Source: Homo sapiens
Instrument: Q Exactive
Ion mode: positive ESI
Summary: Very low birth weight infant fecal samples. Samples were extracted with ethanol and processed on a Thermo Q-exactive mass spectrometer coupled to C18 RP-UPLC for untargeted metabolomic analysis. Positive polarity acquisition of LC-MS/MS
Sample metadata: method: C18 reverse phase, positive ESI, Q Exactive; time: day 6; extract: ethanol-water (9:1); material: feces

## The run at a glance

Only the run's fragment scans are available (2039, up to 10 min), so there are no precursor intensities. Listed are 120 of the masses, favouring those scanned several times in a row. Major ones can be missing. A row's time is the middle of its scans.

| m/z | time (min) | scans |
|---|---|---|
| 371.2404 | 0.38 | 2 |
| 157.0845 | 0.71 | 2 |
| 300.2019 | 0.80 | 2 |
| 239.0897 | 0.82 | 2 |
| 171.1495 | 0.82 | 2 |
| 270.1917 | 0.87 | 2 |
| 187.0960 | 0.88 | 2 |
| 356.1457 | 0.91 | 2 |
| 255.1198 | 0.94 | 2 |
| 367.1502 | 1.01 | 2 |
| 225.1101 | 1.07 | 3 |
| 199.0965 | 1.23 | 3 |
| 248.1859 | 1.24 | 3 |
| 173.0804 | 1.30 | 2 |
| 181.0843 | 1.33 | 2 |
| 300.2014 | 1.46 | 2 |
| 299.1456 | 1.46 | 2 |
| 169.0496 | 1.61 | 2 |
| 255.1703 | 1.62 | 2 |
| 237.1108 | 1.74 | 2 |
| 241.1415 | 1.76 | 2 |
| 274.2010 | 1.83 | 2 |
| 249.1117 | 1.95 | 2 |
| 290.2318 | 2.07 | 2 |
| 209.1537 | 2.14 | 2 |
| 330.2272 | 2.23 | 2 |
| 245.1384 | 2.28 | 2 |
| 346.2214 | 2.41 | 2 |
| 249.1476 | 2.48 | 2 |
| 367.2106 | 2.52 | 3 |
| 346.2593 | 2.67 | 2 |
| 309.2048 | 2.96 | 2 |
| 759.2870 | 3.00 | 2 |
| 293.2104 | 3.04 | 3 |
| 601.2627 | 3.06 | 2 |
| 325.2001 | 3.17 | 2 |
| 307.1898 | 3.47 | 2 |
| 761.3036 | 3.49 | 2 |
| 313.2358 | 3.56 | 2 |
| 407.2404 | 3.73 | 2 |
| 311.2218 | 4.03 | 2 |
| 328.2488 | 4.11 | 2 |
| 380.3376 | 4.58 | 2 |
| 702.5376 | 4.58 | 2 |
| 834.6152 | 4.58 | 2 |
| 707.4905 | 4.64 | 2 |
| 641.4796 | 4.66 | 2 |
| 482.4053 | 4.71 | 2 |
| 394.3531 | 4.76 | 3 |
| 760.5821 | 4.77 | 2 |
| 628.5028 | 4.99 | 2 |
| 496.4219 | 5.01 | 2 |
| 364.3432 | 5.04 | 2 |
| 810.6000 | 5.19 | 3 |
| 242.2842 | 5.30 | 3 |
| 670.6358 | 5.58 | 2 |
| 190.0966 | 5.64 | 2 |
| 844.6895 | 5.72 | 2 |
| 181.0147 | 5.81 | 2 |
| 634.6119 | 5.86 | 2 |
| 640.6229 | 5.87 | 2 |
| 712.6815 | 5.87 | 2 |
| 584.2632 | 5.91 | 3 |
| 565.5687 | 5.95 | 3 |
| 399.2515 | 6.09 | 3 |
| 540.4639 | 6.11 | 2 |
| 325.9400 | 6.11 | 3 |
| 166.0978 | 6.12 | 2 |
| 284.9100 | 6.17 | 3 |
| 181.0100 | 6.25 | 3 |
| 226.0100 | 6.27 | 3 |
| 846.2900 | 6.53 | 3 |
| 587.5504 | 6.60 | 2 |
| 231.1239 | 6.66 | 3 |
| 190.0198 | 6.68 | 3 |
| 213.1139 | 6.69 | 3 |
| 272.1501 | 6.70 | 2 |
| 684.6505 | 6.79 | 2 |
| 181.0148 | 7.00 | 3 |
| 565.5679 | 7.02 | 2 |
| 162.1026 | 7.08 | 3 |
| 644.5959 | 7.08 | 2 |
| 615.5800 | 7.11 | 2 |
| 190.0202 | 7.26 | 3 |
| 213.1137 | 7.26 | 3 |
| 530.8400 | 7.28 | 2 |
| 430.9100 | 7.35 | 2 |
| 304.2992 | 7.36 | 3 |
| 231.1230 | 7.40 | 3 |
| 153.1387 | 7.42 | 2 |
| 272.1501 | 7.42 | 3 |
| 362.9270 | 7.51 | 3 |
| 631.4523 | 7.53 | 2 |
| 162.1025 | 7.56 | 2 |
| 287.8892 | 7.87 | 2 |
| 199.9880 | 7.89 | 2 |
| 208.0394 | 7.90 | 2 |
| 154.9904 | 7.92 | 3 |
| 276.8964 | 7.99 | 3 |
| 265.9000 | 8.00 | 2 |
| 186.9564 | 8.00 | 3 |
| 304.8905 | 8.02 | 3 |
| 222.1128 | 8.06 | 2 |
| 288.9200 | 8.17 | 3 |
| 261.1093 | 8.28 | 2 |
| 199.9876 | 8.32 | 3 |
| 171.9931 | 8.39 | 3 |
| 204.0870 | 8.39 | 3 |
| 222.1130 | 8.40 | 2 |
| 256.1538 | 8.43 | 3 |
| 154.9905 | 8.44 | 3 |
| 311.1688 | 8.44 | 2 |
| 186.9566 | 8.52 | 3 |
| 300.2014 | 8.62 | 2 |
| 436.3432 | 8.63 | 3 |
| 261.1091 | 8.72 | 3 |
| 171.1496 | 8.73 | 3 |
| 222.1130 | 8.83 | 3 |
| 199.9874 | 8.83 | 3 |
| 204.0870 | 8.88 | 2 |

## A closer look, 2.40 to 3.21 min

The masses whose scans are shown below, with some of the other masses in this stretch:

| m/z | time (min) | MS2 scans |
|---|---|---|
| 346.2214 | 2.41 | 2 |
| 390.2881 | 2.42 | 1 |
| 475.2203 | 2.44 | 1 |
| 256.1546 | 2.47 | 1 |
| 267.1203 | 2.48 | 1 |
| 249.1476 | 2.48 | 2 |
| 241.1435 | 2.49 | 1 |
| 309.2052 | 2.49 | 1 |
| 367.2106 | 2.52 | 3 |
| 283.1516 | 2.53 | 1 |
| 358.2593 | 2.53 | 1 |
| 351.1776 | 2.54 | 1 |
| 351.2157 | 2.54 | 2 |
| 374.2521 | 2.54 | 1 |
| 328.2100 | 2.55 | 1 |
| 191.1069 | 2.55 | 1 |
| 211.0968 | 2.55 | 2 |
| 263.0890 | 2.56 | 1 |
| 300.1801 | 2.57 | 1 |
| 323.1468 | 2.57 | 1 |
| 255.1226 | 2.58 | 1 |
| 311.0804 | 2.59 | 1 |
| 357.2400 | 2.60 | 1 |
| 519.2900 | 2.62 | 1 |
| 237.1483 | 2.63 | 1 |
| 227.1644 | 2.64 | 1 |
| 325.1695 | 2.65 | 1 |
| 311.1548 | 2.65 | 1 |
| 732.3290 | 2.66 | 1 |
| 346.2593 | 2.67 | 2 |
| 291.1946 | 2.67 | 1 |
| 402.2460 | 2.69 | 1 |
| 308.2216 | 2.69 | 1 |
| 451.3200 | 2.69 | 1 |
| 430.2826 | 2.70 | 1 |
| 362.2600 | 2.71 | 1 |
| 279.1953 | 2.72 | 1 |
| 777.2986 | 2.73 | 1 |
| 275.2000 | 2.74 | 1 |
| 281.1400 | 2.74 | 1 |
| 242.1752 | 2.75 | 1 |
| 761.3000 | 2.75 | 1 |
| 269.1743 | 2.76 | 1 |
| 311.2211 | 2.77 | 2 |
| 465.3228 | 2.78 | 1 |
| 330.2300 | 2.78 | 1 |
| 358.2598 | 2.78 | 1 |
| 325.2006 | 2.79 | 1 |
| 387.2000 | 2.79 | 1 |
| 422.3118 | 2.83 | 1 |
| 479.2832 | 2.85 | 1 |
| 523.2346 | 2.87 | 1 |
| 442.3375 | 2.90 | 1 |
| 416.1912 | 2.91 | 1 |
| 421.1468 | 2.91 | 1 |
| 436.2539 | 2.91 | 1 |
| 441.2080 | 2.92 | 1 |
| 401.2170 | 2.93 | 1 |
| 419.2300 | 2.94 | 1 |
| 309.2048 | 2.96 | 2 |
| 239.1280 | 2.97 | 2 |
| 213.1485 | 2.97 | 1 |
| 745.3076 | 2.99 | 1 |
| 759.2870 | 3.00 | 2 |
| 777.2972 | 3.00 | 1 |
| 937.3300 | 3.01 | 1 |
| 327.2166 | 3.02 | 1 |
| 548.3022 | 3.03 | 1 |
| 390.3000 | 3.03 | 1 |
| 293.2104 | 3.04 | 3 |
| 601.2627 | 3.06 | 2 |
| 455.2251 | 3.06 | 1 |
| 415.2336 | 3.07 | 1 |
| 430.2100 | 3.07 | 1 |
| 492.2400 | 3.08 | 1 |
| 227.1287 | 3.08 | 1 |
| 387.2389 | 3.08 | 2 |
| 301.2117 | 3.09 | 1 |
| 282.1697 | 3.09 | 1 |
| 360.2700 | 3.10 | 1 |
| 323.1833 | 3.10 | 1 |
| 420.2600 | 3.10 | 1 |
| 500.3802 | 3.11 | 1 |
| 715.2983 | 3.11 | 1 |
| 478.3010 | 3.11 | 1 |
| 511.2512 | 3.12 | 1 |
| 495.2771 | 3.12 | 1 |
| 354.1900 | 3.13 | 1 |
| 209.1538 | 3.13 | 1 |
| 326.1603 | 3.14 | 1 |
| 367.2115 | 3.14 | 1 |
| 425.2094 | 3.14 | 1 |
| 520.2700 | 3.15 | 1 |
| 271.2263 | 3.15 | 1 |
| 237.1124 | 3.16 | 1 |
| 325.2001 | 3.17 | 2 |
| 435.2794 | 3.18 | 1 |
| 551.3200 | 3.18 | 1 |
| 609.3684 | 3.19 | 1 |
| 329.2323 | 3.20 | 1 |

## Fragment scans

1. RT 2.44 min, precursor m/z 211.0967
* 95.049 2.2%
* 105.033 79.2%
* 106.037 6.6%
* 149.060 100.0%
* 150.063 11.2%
Tentatively 2-(2-Hydroxyethoxy)ethyl benzoate, O=C(OCCOCCO)c1ccccc1 or a related isomer (C11H14O4, [M+H]+). Estimated probability 0.52. Likely class: Benzene and substituted derivatives.
Peak formulas, by exact mass: m/z 105.033 C7H5O+; m/z 149.060 C9H9O2+ loss of C2H6O2
Possible structures for C11H14O4 [M+H]+ (probability): 2-(2-Hydroxyethoxy)ethyl benzoate, O=C(OCCOCCO)c1ccccc1 0.44; other 0.56

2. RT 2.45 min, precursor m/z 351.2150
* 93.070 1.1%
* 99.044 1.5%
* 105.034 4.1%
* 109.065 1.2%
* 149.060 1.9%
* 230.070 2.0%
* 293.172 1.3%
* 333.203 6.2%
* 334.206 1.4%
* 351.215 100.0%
Ion formula probably C18H32NaO5+. Estimated probability 0.56.
Peak formulas, by exact mass: m/z 93.070 C7H9+; m/z 99.044 C5H7O2+; m/z 105.034 C7H5O+; m/z 109.065 C7H9O+; m/z 149.060 C9H9O2+; m/z 293.172 C15H26NaO4+ loss of C3H6O; m/z 333.203 C18H30NaO4+ loss of H2O; m/z 351.215 precursor

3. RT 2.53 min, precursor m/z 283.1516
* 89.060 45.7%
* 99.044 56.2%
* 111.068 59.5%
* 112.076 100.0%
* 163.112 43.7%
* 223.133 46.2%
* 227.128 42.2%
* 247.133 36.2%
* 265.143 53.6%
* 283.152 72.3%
By mass alone: 89.060 C4H9O2+. No confident formula. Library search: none.

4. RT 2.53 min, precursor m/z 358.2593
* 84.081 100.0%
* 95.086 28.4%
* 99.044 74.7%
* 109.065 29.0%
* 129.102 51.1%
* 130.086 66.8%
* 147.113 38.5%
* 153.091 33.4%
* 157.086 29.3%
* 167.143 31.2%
Ion formula probably C19H36NO5+. Estimated probability 0.53.
Peak formulas, by exact mass: m/z 95.086 C7H11+; m/z 99.044 C5H7O2+; m/z 109.065 C7H9O+; m/z 153.091 C9H13O2+; m/z 157.086 C8H13O3+; m/z 167.143 C11H19O+

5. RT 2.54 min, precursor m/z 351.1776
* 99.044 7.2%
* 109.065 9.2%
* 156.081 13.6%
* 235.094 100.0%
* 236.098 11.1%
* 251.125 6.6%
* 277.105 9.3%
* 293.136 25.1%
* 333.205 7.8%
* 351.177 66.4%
Likely formula C17H28O6 ([M+Na]+, ion C17H28NaO6+). Estimated probability 0.86.
Peak formulas, by exact mass: m/z 99.044 C5H7O2+; m/z 109.065 C7H9O+; m/z 235.094 C11H16NaO4+; m/z 251.125 C12H20NaO4+; m/z 277.105 C13H18NaO5+ loss of C4H10O; m/z 293.136 C14H22NaO5+ loss of C3H6O; m/z 351.177 precursor

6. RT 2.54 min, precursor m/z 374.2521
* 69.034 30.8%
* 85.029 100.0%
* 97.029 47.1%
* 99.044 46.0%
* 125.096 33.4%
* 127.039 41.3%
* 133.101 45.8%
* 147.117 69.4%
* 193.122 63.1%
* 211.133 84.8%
Likely formula C19H32O6 ([M+NH4]+, ion C19H36NO6+). A better scan would help confirm this. Estimated probability 0.84.
Peak formulas, by exact mass: m/z 69.034 C4H5O+; m/z 85.029 C4H5O2+; m/z 97.029 C5H5O2+; m/z 99.044 C5H7O2+; m/z 125.096 C8H13O+; m/z 127.039 C6H7O3+; m/z 133.101 C10H13+; m/z 147.117 C11H15+; m/z 193.122 C12H17O2+; m/z 211.133 C12H19O3+

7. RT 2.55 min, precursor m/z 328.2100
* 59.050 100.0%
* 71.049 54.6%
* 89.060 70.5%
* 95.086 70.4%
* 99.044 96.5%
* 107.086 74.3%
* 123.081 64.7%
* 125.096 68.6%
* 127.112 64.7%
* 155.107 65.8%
Ion formula probably C17H30NO5+. A better scan would help confirm this. Estimated probability 0.79.
Peak formulas, by exact mass: m/z 59.050 C3H7O+; m/z 71.049 C4H7O+; m/z 95.086 C7H11+; m/z 99.044 C5H7O2+; m/z 107.086 C8H11+; m/z 123.081 C8H11O+; m/z 125.096 C8H13O+; m/z 127.112 C8H15O+; m/z 155.107 C9H15O2+

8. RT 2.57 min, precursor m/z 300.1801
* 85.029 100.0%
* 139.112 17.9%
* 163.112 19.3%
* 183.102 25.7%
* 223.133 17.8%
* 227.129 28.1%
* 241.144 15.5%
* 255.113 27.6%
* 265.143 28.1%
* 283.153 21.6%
Lipid: CAR 8:2;O (C15H25NO5, [M+H]+). The places of the oxygens and of any double bond are not determined.
Peak formulas, by exact mass: m/z 85.029 C4H5O2+; m/z 139.112 C9H15O+; m/z 163.112 C11H15O+; m/z 183.102 C10H15O3+; m/z 223.133 C13H19O3+ loss of C2H7NO2; m/z 227.129 C12H19O4+ loss of C3H7NO; m/z 241.144 C13H21O4+ loss of C2H5NO; m/z 265.143 C15H21O4+ loss of H2O + NH3; m/z 283.153 C15H23O5+ loss of NH3

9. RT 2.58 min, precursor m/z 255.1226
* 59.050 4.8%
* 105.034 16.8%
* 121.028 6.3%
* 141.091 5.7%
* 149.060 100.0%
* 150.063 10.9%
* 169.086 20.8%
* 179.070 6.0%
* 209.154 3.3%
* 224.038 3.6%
Tentatively 2-[2-(2-hydroxyethoxy)ethoxy]ethyl benzoate, O=C(OCCOCCOCCO)c1ccccc1 (C13H18O5, [M+H]+). Estimated probability 0.62.
Peak formulas, by exact mass: m/z 59.050 C3H7O+; m/z 105.034 C7H5O+; m/z 121.028 C7H5O2+; m/z 141.091 C8H13O2+; m/z 149.060 C9H9O2+; m/z 169.086 C9H13O3+ loss of C4H6O2; m/z 179.070 C10H11O3+ loss of C3H8O2
Possible structures for C13H18O5 [M+H]+ (probability): 2-[2-(2-hydroxyethoxy)ethoxy]ethyl benzoate, O=C(OCCOCCOCCO)c1ccccc1 0.62; other 0.38

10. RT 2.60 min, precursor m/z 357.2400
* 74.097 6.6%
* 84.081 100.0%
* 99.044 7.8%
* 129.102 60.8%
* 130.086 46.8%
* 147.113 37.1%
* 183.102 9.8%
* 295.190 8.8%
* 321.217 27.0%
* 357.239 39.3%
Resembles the [M+H]+ spectrum of FA 12:2 amide of lysine (m/z 325.2486); the precursor differs by +O2. (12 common, 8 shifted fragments) That gives C18H32N2O5 ([M+H]+). Treat the relationship as a lead only.
Peak formulas, by exact mass: m/z 84.081 C5H10N+; m/z 99.044 C5H7O2+; m/z 129.102 C6H13N2O+; m/z 130.086 C6H12NO2+; m/z 147.113 C6H15N2O2+; m/z 321.217 C18H29N2O3+ loss of 2 H2O; m/z 357.239 precursor

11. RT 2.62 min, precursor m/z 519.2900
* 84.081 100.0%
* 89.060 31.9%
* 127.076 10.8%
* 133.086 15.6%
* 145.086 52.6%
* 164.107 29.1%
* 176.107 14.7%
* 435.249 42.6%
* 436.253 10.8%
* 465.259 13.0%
Likely formula C24H42N2O10 ([M+H]+, ion C24H43N2O10+). Estimated probability 0.90. Likely class: Carboxylic acids and derivatives.
Peak formulas, by exact mass: m/z 84.081 C5H10N+; m/z 89.060 C4H9O2+; m/z 127.076 C7H11O2+; m/z 133.086 C6H13O3+; m/z 145.086 C7H13O3+; m/z 164.107 C10H14NO+; m/z 176.107 C11H14NO+; m/z 435.249 C23H35N2O6+; m/z 465.259 C24H37N2O7+ loss of 3 H2O

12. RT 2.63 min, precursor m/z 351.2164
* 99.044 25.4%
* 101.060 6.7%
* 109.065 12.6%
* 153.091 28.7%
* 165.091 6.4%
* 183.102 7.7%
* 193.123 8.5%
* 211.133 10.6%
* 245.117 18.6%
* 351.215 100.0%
The ion is C20H31O5+. A better scan would help confirm this. Estimated probability 0.95.
Peak formulas, by exact mass: m/z 99.044 C5H7O2+; m/z 101.060 C5H9O2+; m/z 109.065 C7H9O+; m/z 153.091 C9H13O2+; m/z 165.091 C10H13O2+; m/z 183.102 C10H15O3+; m/z 193.123 C12H17O2+; m/z 211.133 C12H19O3+; m/z 351.215 precursor

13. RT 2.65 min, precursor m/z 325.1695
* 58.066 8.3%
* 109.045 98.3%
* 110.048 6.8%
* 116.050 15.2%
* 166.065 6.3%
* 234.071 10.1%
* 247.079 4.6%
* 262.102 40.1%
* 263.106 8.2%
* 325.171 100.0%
Putatively Citalopram (C20H21FN2O, [M+H]+): C1(CCCN(C)C)(c2ccc(F)cc2)OCc2cc(C#N)ccc21 Isomers are not excluded.
Peak formulas, by exact mass: m/z 58.066 C3H8N+ dimethyliminium; m/z 109.045 C7H6F+ fluorobenzyl; m/z 116.050 C8H6N+; m/z 166.065 C12H8N+; m/z 262.102 C18H13FN+; m/z 325.171 precursor

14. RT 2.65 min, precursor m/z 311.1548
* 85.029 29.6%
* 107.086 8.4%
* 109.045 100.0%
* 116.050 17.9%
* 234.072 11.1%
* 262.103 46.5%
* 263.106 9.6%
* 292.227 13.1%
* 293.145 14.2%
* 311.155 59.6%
The ion is C19H20FN2O+. Estimated probability 0.99. Likely class: Benzene and substituted derivatives.
Peak formulas, by exact mass: m/z 107.086 C8H11+; m/z 109.045 C7H6F+; m/z 116.050 C8H6N+; m/z 234.072 C16H9FN+; m/z 262.103 C18H13FN+; m/z 293.145 C19H18FN2+ loss of H2O; m/z 311.155 precursor

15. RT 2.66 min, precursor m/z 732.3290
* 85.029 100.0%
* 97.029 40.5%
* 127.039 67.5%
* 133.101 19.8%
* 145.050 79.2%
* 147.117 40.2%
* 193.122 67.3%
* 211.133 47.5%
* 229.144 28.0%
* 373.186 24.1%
Likely formula C30H50O19 ([M+NH4]+, ion C30H54NO19+). Estimated probability 0.95.
Peak formulas, by exact mass: m/z 85.029 C4H5O2+; m/z 97.029 C5H5O2+; m/z 127.039 C6H7O3+; m/z 133.101 C10H13+; m/z 145.050 C6H9O4+; m/z 147.117 C11H15+; m/z 193.122 C12H17O2+; m/z 211.133 C12H19O3+; m/z 229.144 C12H21O4+; m/z 373.186 C18H29O8+

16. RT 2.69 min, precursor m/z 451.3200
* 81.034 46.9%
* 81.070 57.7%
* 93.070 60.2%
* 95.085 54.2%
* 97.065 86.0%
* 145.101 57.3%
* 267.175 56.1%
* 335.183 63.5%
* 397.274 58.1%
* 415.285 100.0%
By mass alone: 145.101 C11H13+, 95.085 C7H11+, 93.070 C7H9+, 81.070 C6H9+, 81.034 C5H5O+. No confident formula. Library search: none.

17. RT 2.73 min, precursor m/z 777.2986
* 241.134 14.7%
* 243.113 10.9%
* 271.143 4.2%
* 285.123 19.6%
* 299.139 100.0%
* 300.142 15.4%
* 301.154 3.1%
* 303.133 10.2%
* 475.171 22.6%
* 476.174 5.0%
Likely formula C39H44N4O13 ([M+H]+, ion C39H45N4O13+). Estimated probability 0.77.
Peak formulas, by exact mass: m/z 241.134 C15H17N2O+; m/z 243.113 C14H15N2O2+; m/z 271.143 C16H19N2O2+; m/z 285.123 C16H17N2O3+; m/z 299.139 C17H19N2O3+; m/z 303.133 C16H19N2O4+; m/z 475.171 C23H27N2O9+

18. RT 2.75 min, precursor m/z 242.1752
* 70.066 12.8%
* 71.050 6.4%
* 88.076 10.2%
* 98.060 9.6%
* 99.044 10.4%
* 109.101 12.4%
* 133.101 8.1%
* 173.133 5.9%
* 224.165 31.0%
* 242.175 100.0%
Likely formula C13H23NO3 ([M+H]+, ion C13H24NO3+). Estimated probability 0.82.
Peak formulas, by exact mass: m/z 70.066 C4H8N+; m/z 71.050 C4H7O+; m/z 88.076 C4H10NO+; m/z 98.060 C5H8NO+; m/z 99.044 C5H7O2+; m/z 109.101 C8H13+; m/z 133.101 C10H13+; m/z 224.165 C13H22NO2+ loss of H2O; m/z 242.175 precursor

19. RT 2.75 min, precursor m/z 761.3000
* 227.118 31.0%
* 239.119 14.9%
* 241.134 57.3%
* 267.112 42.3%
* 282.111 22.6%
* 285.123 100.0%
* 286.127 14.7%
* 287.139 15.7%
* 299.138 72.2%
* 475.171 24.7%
Likely formula C39H44N4O12 ([M+H]+, ion C39H45N4O12+). Estimated probability 0.93. Likely class: Tetrapyrroles and derivatives.
Peak formulas, by exact mass: m/z 227.118 C14H15N2O+; m/z 239.119 C15H15N2O+; m/z 241.134 C15H17N2O+; m/z 267.112 C16H15N2O2+; m/z 285.123 C16H17N2O3+; m/z 287.139 C16H19N2O3+; m/z 299.138 C17H19N2O3+; m/z 475.171 C23H27N2O9+
Possible structures for C39H44N4O12 [M+H]+ (probability): mono(glucosyluronic acid)bilirubin, C=CC1=C(C)C(=Cc2[nH]c(Cc3[nH]c(C=C4NC(=O)C(C)=C4C=C)c(C)c3CCC(=O)OC3OC(C(=O)O)C(O)C(O)C3O)c(CCC(=O)O)c2C)NC1=O 0.23; Bilirubin glucuronide, C=CC1=C(C)C(=Cc2[nH]c(Cc3[nH]c(C=C4NC(=O)C(C)=C4C=C)c(C)c3CCC(=O)O)c(CCC(=O)OC3OC(C(=O)O)C(O)C(O)C3O)c2C)NC1=O 0.23; C=CC1=C(C)C(=Cc2[nH]c(Cc3[nH]c(C=C4NC(=O)C(C)=C4C=C)c(C)c3CCC(=O)OC3C(O)C(O)OC(C(=O)O)C3O)c(CCC(=O)O)c2C)NC1=O 0.03; C=CC1=C(C)C(=O)NC1=Cc1[nH]c(Cc2[nH]c(C=C3N=C(OC(=O)C4OC(O)C(O)C(O)C4O)C(C=C)=C3C)c(C)c2CCC(=O)O)c(CCC(=O)O)c1C 0.03; other 0.48

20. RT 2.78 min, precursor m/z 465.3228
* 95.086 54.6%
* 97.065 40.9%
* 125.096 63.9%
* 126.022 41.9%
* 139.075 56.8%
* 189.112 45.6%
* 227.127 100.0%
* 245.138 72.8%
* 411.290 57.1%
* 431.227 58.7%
Tentatively Ecdysone, CC(C(O)CCC(C)(C)O)C1CCC2(O)C3=CC(=O)C4CC(O)C(O)CC4(C)C3CCC12C (C27H44O6, [M+H]+). Estimated probability 0.56. Likely class: Steroids and steroid derivatives.
Peak formulas, by exact mass: m/z 95.086 C7H11+; m/z 97.065 C6H9O+; m/z 125.096 C8H13O+; m/z 139.075 C8H11O2+; m/z 189.112 C9H17O4+; m/z 227.127 C12H19O4+; m/z 245.138 C12H21O5+; m/z 411.290 C27H39O3+ loss of 3 H2O
Possible structures for C27H44O6 [M+H]+ (probability): Ecdysone, CC(C(O)CCC(C)(C)O)C1CCC2(O)C3=CC(=O)C4CC(O)C(O)CC4(C)C3CCC12C 0.56; other 0.44

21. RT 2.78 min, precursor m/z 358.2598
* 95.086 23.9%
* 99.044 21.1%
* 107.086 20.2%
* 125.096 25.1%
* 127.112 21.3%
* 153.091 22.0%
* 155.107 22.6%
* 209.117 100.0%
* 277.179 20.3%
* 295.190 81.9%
Likely formula C19H32O5 ([M+NH4]+, ion C19H36NO5+). A better scan would help confirm this. Estimated probability 0.71.
Peak formulas, by exact mass: m/z 95.086 C7H11+; m/z 99.044 C5H7O2+; m/z 107.086 C8H11+; m/z 125.096 C8H13O+; m/z 127.112 C8H15O+; m/z 153.091 C9H13O2+; m/z 155.107 C9H15O2+; m/z 277.179 C17H25O3+; m/z 295.190 C17H27O4+

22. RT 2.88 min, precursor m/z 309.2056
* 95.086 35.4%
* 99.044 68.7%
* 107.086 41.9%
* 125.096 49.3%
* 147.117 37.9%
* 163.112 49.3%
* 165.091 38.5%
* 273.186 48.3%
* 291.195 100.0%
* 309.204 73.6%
Losses from the precursor: H2O to 291.195. By mass alone: 147.117 C11H15+, 107.086 C8H11+, 95.086 C7H11+. No confident formula. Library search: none.

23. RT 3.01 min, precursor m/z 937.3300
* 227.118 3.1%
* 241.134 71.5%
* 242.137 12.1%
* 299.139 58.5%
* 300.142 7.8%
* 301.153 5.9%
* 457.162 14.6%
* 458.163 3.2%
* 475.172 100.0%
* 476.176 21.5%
Tentatively Bilirubin diglucuronide, C=CC1=C(C)C(=Cc2[nH]c(Cc3[nH]c(C=C4NC(=O)C(C)=C4C=C)c(C)c3CCC(=O)OC3OC(C(=O)O)C(O)C(O)C3O)c(CCC(=O)OC3OC(C(=O)O)C(O)C(O)C3O)c2C)NC1=O or a related isomer (C45H52N4O18, [M+H]+). Estimated probability 0.52. Likely class: Tetrapyrroles and derivatives.
Peak formulas, by exact mass: m/z 241.134 C15H17N2O+; m/z 299.139 C17H19N2O3+
Possible structures for C45H52N4O18 [M+H]+ (probability): Bilirubin diglucuronide, C=CC1=C(C)C(=Cc2[nH]c(Cc3[nH]c(C=C4NC(=O)C(C)=C4C=C)c(C)c3CCC(=O)OC3OC(C(=O)O)C(O)C(O)C3O)c(CCC(=O)OC3OC(C(=O)O)C(O)C(O)C3O)c2C)NC1=O 0.30; C=CC1=C(C)C(OC(=O)C2OC(O)C(O)C(O)C2O)=NC1=Cc1[nH]c(Cc2[nH]c(C=C3N=C(OC(=O)C4OC(O)C(O)C(O)C4O)C(C=C)=C3C)c(C)c2CCC(=O)O)c(CCC(=O)O)c1C 0.04; other 0.66

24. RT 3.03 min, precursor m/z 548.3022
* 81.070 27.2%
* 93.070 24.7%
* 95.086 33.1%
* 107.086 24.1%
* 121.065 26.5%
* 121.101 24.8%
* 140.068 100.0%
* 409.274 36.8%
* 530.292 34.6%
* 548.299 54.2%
Losses from the precursor: H2O to 530.292. Tentative formulas, best first: C28H47NNaO6S+ 0.50. Top candidate: [M+Na]+ of C28H47NO6S. Assuming C28H47NNaO6S+: assigned product ions: 530.292 C28H45NNaO5S+, 140.068 C5H11NNaO2+, 121.101 C9H13+, 121.065 C8H9O+, 107.086 C8H11+, 95.086 C7H11+, 93.070 C7H9+, 81.070 C6H9+. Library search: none.

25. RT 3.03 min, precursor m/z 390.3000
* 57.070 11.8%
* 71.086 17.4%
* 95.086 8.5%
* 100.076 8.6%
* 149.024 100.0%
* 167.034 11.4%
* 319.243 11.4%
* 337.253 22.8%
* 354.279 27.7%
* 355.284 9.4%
The ion is C24H40NO3+. Estimated probability 0.99.
Peak formulas, by exact mass: m/z 57.070 C4H9+; m/z 71.086 C5H11+; m/z 95.086 C7H11+; m/z 100.076 C5H10NO+; m/z 149.024 C8H5O3+; m/z 319.243 C24H31+; m/z 337.253 C24H33O+ loss of 2 H2O + NH3; m/z 354.279 C24H36NO+ loss of 2 H2O

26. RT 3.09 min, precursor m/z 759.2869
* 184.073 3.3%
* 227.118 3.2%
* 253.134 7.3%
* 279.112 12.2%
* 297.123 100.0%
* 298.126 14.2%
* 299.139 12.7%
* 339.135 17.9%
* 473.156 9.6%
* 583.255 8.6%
Likely formula C39H42N4O12 ([M+H]+, ion C39H43N4O12+). Estimated probability 0.86. Likely class: Tetrapyrroles and derivatives.
Peak formulas, by exact mass: m/z 253.134 C16H17N2O+; m/z 279.112 C17H15N2O2+; m/z 297.123 C17H17N2O3+; m/z 299.139 C17H19N2O3+; m/z 339.135 C19H19N2O4+; m/z 473.156 C23H25N2O9+

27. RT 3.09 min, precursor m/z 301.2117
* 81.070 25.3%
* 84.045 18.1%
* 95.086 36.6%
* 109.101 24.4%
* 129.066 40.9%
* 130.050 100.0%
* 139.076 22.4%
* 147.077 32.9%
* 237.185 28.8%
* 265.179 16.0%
Tentatively Gln-C10:0, CCCCCCCCCC(=O)NC(CCC(N)=O)C(=O)O (C15H28N2O4, [M+H]+). Estimated probability 0.55. Likely class: Carboxylic acids and derivatives.
Peak formulas, by exact mass: m/z 81.070 C6H9+; m/z 84.045 C4H6NO+; m/z 95.086 C7H11+; m/z 109.101 C8H13+; m/z 129.066 C5H9N2O2+; m/z 130.050 C5H8NO3+; m/z 139.076 C8H11O2+; m/z 147.077 C5H11N2O3+
Possible structures for C15H28N2O4 [M+H]+ (probability): Gln-C10:0, CCCCCCCCCC(=O)NC(CCC(N)=O)C(=O)O 0.55; other 0.45

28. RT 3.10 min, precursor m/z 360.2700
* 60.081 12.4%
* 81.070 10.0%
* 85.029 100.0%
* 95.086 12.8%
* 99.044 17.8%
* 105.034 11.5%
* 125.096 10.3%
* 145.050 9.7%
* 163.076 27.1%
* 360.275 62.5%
By mass alone: 95.086 C7H11+, 85.029 C4H5O2+, 81.070 C6H9+, 60.081 C3H10N+. No confident formula. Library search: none.

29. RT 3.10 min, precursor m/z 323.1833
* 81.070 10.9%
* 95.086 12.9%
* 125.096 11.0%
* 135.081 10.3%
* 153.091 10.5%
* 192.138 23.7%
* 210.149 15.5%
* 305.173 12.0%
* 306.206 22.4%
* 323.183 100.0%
Losses from the precursor: H2O to 305.173. By mass alone: 95.086 C7H11+, 81.070 C6H9+. No confident formula. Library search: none.

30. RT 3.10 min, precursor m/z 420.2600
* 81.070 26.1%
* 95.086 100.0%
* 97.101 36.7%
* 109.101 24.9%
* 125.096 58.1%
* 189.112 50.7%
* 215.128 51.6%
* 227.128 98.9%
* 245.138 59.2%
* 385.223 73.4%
Ion formula probably C20H38NO8+.
Peak formulas, by exact mass: m/z 81.070 C6H9+; m/z 95.086 C7H11+; m/z 97.101 C7H13+; m/z 109.101 C8H13+; m/z 125.096 C8H13O+; m/z 189.112 C9H17O4+; m/z 215.128 C11H19O4+; m/z 227.128 C12H19O4+; m/z 245.138 C12H21O5+; m/z 385.223 C20H33O7+ loss of H2O + NH3

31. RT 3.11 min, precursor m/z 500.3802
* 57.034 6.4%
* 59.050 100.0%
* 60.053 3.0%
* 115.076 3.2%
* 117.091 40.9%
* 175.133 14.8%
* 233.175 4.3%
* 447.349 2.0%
[M+NH4]+ of C24H50O9, probably PPG (8), CC(O)COC(C)COC(C)COC(C)COC(C)COC(C)COC(C)COC(C)CO. Estimated probability 0.72. Likely class: Organooxygen compounds.
Peak formulas, by exact mass: m/z 57.034 C3H5O+; m/z 59.050 C3H7O+; m/z 117.091 C6H13O2+; m/z 175.133 C9H19O3+; m/z 233.175 C12H25O4+
Possible structures for C24H50O9 [M+NH4]+ (probability): PPG (8), CC(O)COC(C)COC(C)COC(C)COC(C)COC(C)COC(C)COC(C)CO 0.72; CC(O)COC(C)COC(C)COC(C)COCC(C)OCC(C)OCC(C)OCC(C)O 0.06; other 0.22

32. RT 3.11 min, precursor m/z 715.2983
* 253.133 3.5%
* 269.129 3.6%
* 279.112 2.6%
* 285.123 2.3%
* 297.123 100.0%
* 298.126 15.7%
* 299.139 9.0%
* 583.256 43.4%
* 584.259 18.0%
Likely formula C38H42N4O10 ([M+H]+, ion C38H43N4O10+). Estimated probability 0.94.
Peak formulas, by exact mass: m/z 297.123 C17H17N2O3+; m/z 299.139 C17H19N2O3+; m/z 583.256 C33H35N4O6+

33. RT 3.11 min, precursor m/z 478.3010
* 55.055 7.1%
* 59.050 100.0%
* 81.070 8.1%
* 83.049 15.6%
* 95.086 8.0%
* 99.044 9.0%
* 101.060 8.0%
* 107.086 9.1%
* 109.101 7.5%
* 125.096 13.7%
Likely formula C23H40O9 ([M+NH4]+, ion C23H44NO9+). Estimated probability 0.86.
Peak formulas, by exact mass: m/z 55.055 C4H7+; m/z 59.050 C3H7O+; m/z 81.070 C6H9+; m/z 83.049 C5H7O+; m/z 95.086 C7H11+; m/z 99.044 C5H7O2+; m/z 101.060 C5H9O2+; m/z 107.086 C8H11+; m/z 109.101 C8H13+; m/z 125.096 C8H13O+

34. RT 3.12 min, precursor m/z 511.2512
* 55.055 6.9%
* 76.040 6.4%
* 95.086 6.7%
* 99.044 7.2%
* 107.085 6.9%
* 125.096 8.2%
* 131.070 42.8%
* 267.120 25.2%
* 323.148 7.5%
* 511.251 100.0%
Ion formula probably C24H40NaO10+. This ion alone may not settle the call. Estimated probability 0.73.
Peak formulas, by exact mass: m/z 55.055 C4H7+; m/z 95.086 C7H11+; m/z 99.044 C5H7O2+; m/z 107.085 C8H11+; m/z 125.096 C8H13O+; m/z 131.070 C6H11O3+; m/z 267.120 C12H20NaO5+; m/z 511.251 precursor

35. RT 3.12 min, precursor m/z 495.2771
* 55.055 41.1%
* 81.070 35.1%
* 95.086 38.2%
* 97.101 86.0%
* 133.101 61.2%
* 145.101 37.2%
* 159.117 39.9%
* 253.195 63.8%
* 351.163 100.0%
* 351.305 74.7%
Tentative formulas, best first: C27H43O6S+ 0.68. Assuming C27H43O6S+: assigned product ions: 351.305 C26H39+, 351.163 C19H27O4S+, 253.195 C19H25+, 159.117 C12H15+, 145.101 C11H13+, 133.101 C10H13+, 97.101 C7H13+, 95.086 C7H11+, 81.070 C6H9+, 55.055 C4H7+. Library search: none. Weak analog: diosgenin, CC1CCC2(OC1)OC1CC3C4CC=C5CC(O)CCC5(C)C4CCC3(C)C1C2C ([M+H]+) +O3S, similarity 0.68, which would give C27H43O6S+.

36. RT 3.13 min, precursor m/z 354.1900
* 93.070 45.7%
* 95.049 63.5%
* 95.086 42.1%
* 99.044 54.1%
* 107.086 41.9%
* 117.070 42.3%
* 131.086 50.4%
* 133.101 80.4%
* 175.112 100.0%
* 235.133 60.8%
Ion formula probably C16H29NNaO6+. This ion alone may not settle the call. Estimated probability 0.75.
Peak formulas, by exact mass: m/z 93.070 C7H9+; m/z 95.049 C6H7O+; m/z 95.086 C7H11+; m/z 99.044 C5H7O2+; m/z 107.086 C8H11+; m/z 117.070 C9H9+; m/z 131.086 C10H11+; m/z 133.101 C10H13+; m/z 175.112 C12H15O+; m/z 235.133 C14H19O3+

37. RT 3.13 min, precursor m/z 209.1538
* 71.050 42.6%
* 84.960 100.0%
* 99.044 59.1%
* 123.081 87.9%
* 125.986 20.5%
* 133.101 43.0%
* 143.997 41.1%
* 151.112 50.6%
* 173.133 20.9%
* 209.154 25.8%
Likely formula C13H20O2 ([M+H]+, ion C13H21O2+). Estimated probability 0.79.
Peak formulas, by exact mass: m/z 71.050 C4H7O+; m/z 99.044 C5H7O2+; m/z 123.081 C8H11O+ loss of C5H10O; m/z 133.101 C10H13+ loss of C3H8O2; m/z 151.112 C10H15O+ loss of C3H6O; m/z 173.133 C13H17+ loss of 2 H2O; m/z 209.154 precursor
Possible structures for C13H20O2 [M+H]+ (probability): CC(=O)C=CC12OC1(C)CCCC2(C)C 0.07; CC(=O)C=CC1C(C)=CC(O)CC1(C)C 0.06; other 0.87

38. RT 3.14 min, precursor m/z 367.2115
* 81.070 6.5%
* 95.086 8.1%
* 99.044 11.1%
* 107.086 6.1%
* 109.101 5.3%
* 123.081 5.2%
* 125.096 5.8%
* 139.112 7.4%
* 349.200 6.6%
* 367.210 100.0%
The ion is C20H31O6+. A better scan would help confirm this. Estimated probability 0.96.
Peak formulas, by exact mass: m/z 81.070 C6H9+; m/z 95.086 C7H11+; m/z 99.044 C5H7O2+; m/z 107.086 C8H11+; m/z 109.101 C8H13+; m/z 123.081 C8H11O+; m/z 125.096 C8H13O+; m/z 139.112 C9H15O+; m/z 349.200 C20H29O5+ loss of H2O; m/z 367.210 precursor

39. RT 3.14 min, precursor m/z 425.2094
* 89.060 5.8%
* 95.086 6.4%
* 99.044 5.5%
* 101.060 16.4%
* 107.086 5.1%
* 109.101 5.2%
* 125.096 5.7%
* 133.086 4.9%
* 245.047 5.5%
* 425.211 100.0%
By mass alone: 109.101 C8H13+, 107.086 C8H11+, 95.086 C7H11+, 89.060 C4H9O2+. No confident formula. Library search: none.

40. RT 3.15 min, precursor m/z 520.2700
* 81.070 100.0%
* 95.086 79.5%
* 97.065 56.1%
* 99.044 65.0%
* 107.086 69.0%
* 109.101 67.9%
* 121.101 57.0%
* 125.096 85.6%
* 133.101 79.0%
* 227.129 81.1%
By mass alone: 133.101 C10H13+, 121.101 C9H13+, 109.101 C8H13+, 107.086 C8H11+, 95.086 C7H11+, 81.070 C6H9+. Tentative formulas, best first: C31H38NO6+ 0.49. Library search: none.

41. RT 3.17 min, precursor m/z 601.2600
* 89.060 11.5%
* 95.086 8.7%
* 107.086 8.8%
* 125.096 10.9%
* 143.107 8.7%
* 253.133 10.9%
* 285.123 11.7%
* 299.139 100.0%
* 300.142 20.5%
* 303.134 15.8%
By mass alone: 125.096 C8H13O+, 107.086 C8H11+, 95.086 C7H11+, 89.060 C4H9O2+. No confident formula. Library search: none.

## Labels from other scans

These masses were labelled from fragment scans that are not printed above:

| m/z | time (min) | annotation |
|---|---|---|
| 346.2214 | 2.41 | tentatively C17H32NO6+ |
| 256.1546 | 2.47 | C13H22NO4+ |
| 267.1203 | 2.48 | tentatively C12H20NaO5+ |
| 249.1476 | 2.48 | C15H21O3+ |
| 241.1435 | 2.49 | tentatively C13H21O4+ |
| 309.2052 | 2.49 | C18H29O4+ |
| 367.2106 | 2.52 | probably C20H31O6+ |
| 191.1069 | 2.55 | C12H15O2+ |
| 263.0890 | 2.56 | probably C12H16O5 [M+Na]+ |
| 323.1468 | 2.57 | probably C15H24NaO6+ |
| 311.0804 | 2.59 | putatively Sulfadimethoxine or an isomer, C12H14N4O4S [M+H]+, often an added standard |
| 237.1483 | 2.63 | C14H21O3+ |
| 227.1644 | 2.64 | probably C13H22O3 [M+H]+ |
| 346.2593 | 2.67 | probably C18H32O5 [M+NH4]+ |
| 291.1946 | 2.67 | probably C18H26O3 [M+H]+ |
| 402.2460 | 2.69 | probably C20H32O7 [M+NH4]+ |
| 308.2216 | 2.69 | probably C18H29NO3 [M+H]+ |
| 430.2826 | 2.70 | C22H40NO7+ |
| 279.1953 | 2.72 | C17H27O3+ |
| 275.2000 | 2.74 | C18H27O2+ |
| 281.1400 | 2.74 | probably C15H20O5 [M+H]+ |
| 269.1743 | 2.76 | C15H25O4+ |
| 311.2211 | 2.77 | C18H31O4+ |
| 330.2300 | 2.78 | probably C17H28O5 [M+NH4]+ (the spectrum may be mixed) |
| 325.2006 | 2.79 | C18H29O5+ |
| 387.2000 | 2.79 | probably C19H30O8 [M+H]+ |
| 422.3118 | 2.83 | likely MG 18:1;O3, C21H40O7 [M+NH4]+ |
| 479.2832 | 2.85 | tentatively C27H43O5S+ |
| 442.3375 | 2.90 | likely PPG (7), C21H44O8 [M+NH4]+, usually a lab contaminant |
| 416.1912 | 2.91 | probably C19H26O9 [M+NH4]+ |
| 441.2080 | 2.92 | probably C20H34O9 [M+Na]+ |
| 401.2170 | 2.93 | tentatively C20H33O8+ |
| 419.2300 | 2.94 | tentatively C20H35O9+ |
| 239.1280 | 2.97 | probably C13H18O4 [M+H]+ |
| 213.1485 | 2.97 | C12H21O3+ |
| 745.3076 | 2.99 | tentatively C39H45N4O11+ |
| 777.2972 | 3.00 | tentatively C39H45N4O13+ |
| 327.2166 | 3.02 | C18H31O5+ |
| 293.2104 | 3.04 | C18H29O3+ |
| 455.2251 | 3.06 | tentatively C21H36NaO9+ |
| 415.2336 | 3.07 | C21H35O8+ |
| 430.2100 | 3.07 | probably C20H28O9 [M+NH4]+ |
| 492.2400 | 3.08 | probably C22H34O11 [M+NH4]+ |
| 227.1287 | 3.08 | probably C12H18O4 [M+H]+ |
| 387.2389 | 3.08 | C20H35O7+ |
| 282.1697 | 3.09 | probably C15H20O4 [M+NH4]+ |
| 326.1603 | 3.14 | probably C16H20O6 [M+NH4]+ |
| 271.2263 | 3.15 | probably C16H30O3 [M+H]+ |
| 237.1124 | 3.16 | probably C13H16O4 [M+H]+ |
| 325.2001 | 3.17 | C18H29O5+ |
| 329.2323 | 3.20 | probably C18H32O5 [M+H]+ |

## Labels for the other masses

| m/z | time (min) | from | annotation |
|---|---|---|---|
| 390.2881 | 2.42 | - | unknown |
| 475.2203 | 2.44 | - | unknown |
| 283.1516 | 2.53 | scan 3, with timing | probably [M+H-NH3]+ of the molecule that gives 300.1801 (CAR 8:2;O) |
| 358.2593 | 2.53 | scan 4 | tentatively C19H36NO5+ |
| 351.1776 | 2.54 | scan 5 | probably C17H28O6 [M+Na]+ |
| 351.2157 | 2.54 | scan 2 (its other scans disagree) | tentatively C18H32NaO5+ |
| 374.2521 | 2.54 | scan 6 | probably C19H32O6 [M+NH4]+ |
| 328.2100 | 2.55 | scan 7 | tentatively C17H30NO5+ |
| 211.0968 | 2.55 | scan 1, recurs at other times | tentatively 2-(2-Hydroxyethoxy)ethyl benzoate or an isomer, C11H14O4 [M+H]+, usually a lab contaminant (perhaps background, or a peak's tail) |
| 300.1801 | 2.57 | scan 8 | CAR 8:2;O, C15H25NO5 [M+H]+ |
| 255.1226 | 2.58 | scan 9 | tentatively 2-[2-(2-hydroxyethoxy)ethoxy]ethyl benzoate, C13H18O5 [M+H]+, usually a lab contaminant |
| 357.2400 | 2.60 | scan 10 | probably C18H32N2O5 [M+H]+ |
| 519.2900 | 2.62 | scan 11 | probably C24H42N2O10 [M+H]+ |
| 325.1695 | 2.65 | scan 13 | putatively Citalopram, C20H21FN2O [M+H]+ |
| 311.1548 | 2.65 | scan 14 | C19H20FN2O+ |
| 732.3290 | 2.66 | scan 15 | probably C30H50O19 [M+NH4]+ |
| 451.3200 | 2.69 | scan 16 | unknown |
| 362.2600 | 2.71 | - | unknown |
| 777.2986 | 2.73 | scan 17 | probably C39H44N4O13 [M+H]+ |
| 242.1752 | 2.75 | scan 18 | probably C13H23NO3 [M+H]+ |
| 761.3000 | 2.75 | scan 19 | probably C39H44N4O12 [M+H]+ |
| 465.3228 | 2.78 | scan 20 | tentatively Ecdysone, C27H44O6 [M+H]+ |
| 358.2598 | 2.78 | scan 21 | probably C19H32O5 [M+NH4]+ |
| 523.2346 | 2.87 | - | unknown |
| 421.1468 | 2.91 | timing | probably [M+Na]+ of the molecule that gives 416.1912 (C19H26O9) |
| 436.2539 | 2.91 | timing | probably [M+NH4]+ of the molecule that gives 441.2080 (C20H34O9) |
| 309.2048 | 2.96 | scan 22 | unknown |
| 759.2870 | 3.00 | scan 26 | probably C39H42N4O12 [M+H]+ |
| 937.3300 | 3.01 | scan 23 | tentatively Bilirubin diglucuronide or an isomer, C45H52N4O18 [M+H]+ |
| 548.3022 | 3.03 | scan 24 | unknown |
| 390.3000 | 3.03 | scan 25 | C24H40NO3+ |
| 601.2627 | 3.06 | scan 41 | unknown |
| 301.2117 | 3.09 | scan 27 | tentatively Gln-C10:0, C15H28N2O4 [M+H]+ |
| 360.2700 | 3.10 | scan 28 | unknown |
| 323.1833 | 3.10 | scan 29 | unknown |
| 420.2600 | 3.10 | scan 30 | tentatively C20H38NO8+ |
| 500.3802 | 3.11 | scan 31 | likely PPG (8), C24H50O9 [M+NH4]+, usually a lab contaminant |
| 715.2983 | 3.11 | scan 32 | probably C38H42N4O10 [M+H]+ |
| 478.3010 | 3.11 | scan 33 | probably C23H40O9 [M+NH4]+ |
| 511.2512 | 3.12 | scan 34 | tentatively C24H40NaO10+ |
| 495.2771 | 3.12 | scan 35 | unknown |
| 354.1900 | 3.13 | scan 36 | tentatively C16H29NNaO6+ |
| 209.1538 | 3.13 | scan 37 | probably C13H20O2 [M+H]+ |
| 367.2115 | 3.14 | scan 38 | probably C20H31O6+ |
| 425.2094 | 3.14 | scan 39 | unknown |
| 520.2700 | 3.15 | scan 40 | unknown |
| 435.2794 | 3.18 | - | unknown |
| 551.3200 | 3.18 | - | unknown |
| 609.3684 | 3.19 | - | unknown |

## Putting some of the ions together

- At 2.57 min, 2 masses probably come from one molecule, CAR 8:2;O (C15H25NO5): 300.1801 [M+H]+ and 283.1516 [M+H-NH3]+.
- At 2.91 min, 2 masses probably come from one molecule, C19H26O9: 416.1912 [M+NH4]+ and 421.1468 [M+Na]+.
- At 2.92 min, 2 masses probably come from one molecule, C20H34O9: 441.2080 [M+Na]+ and 436.2539 [M+NH4]+.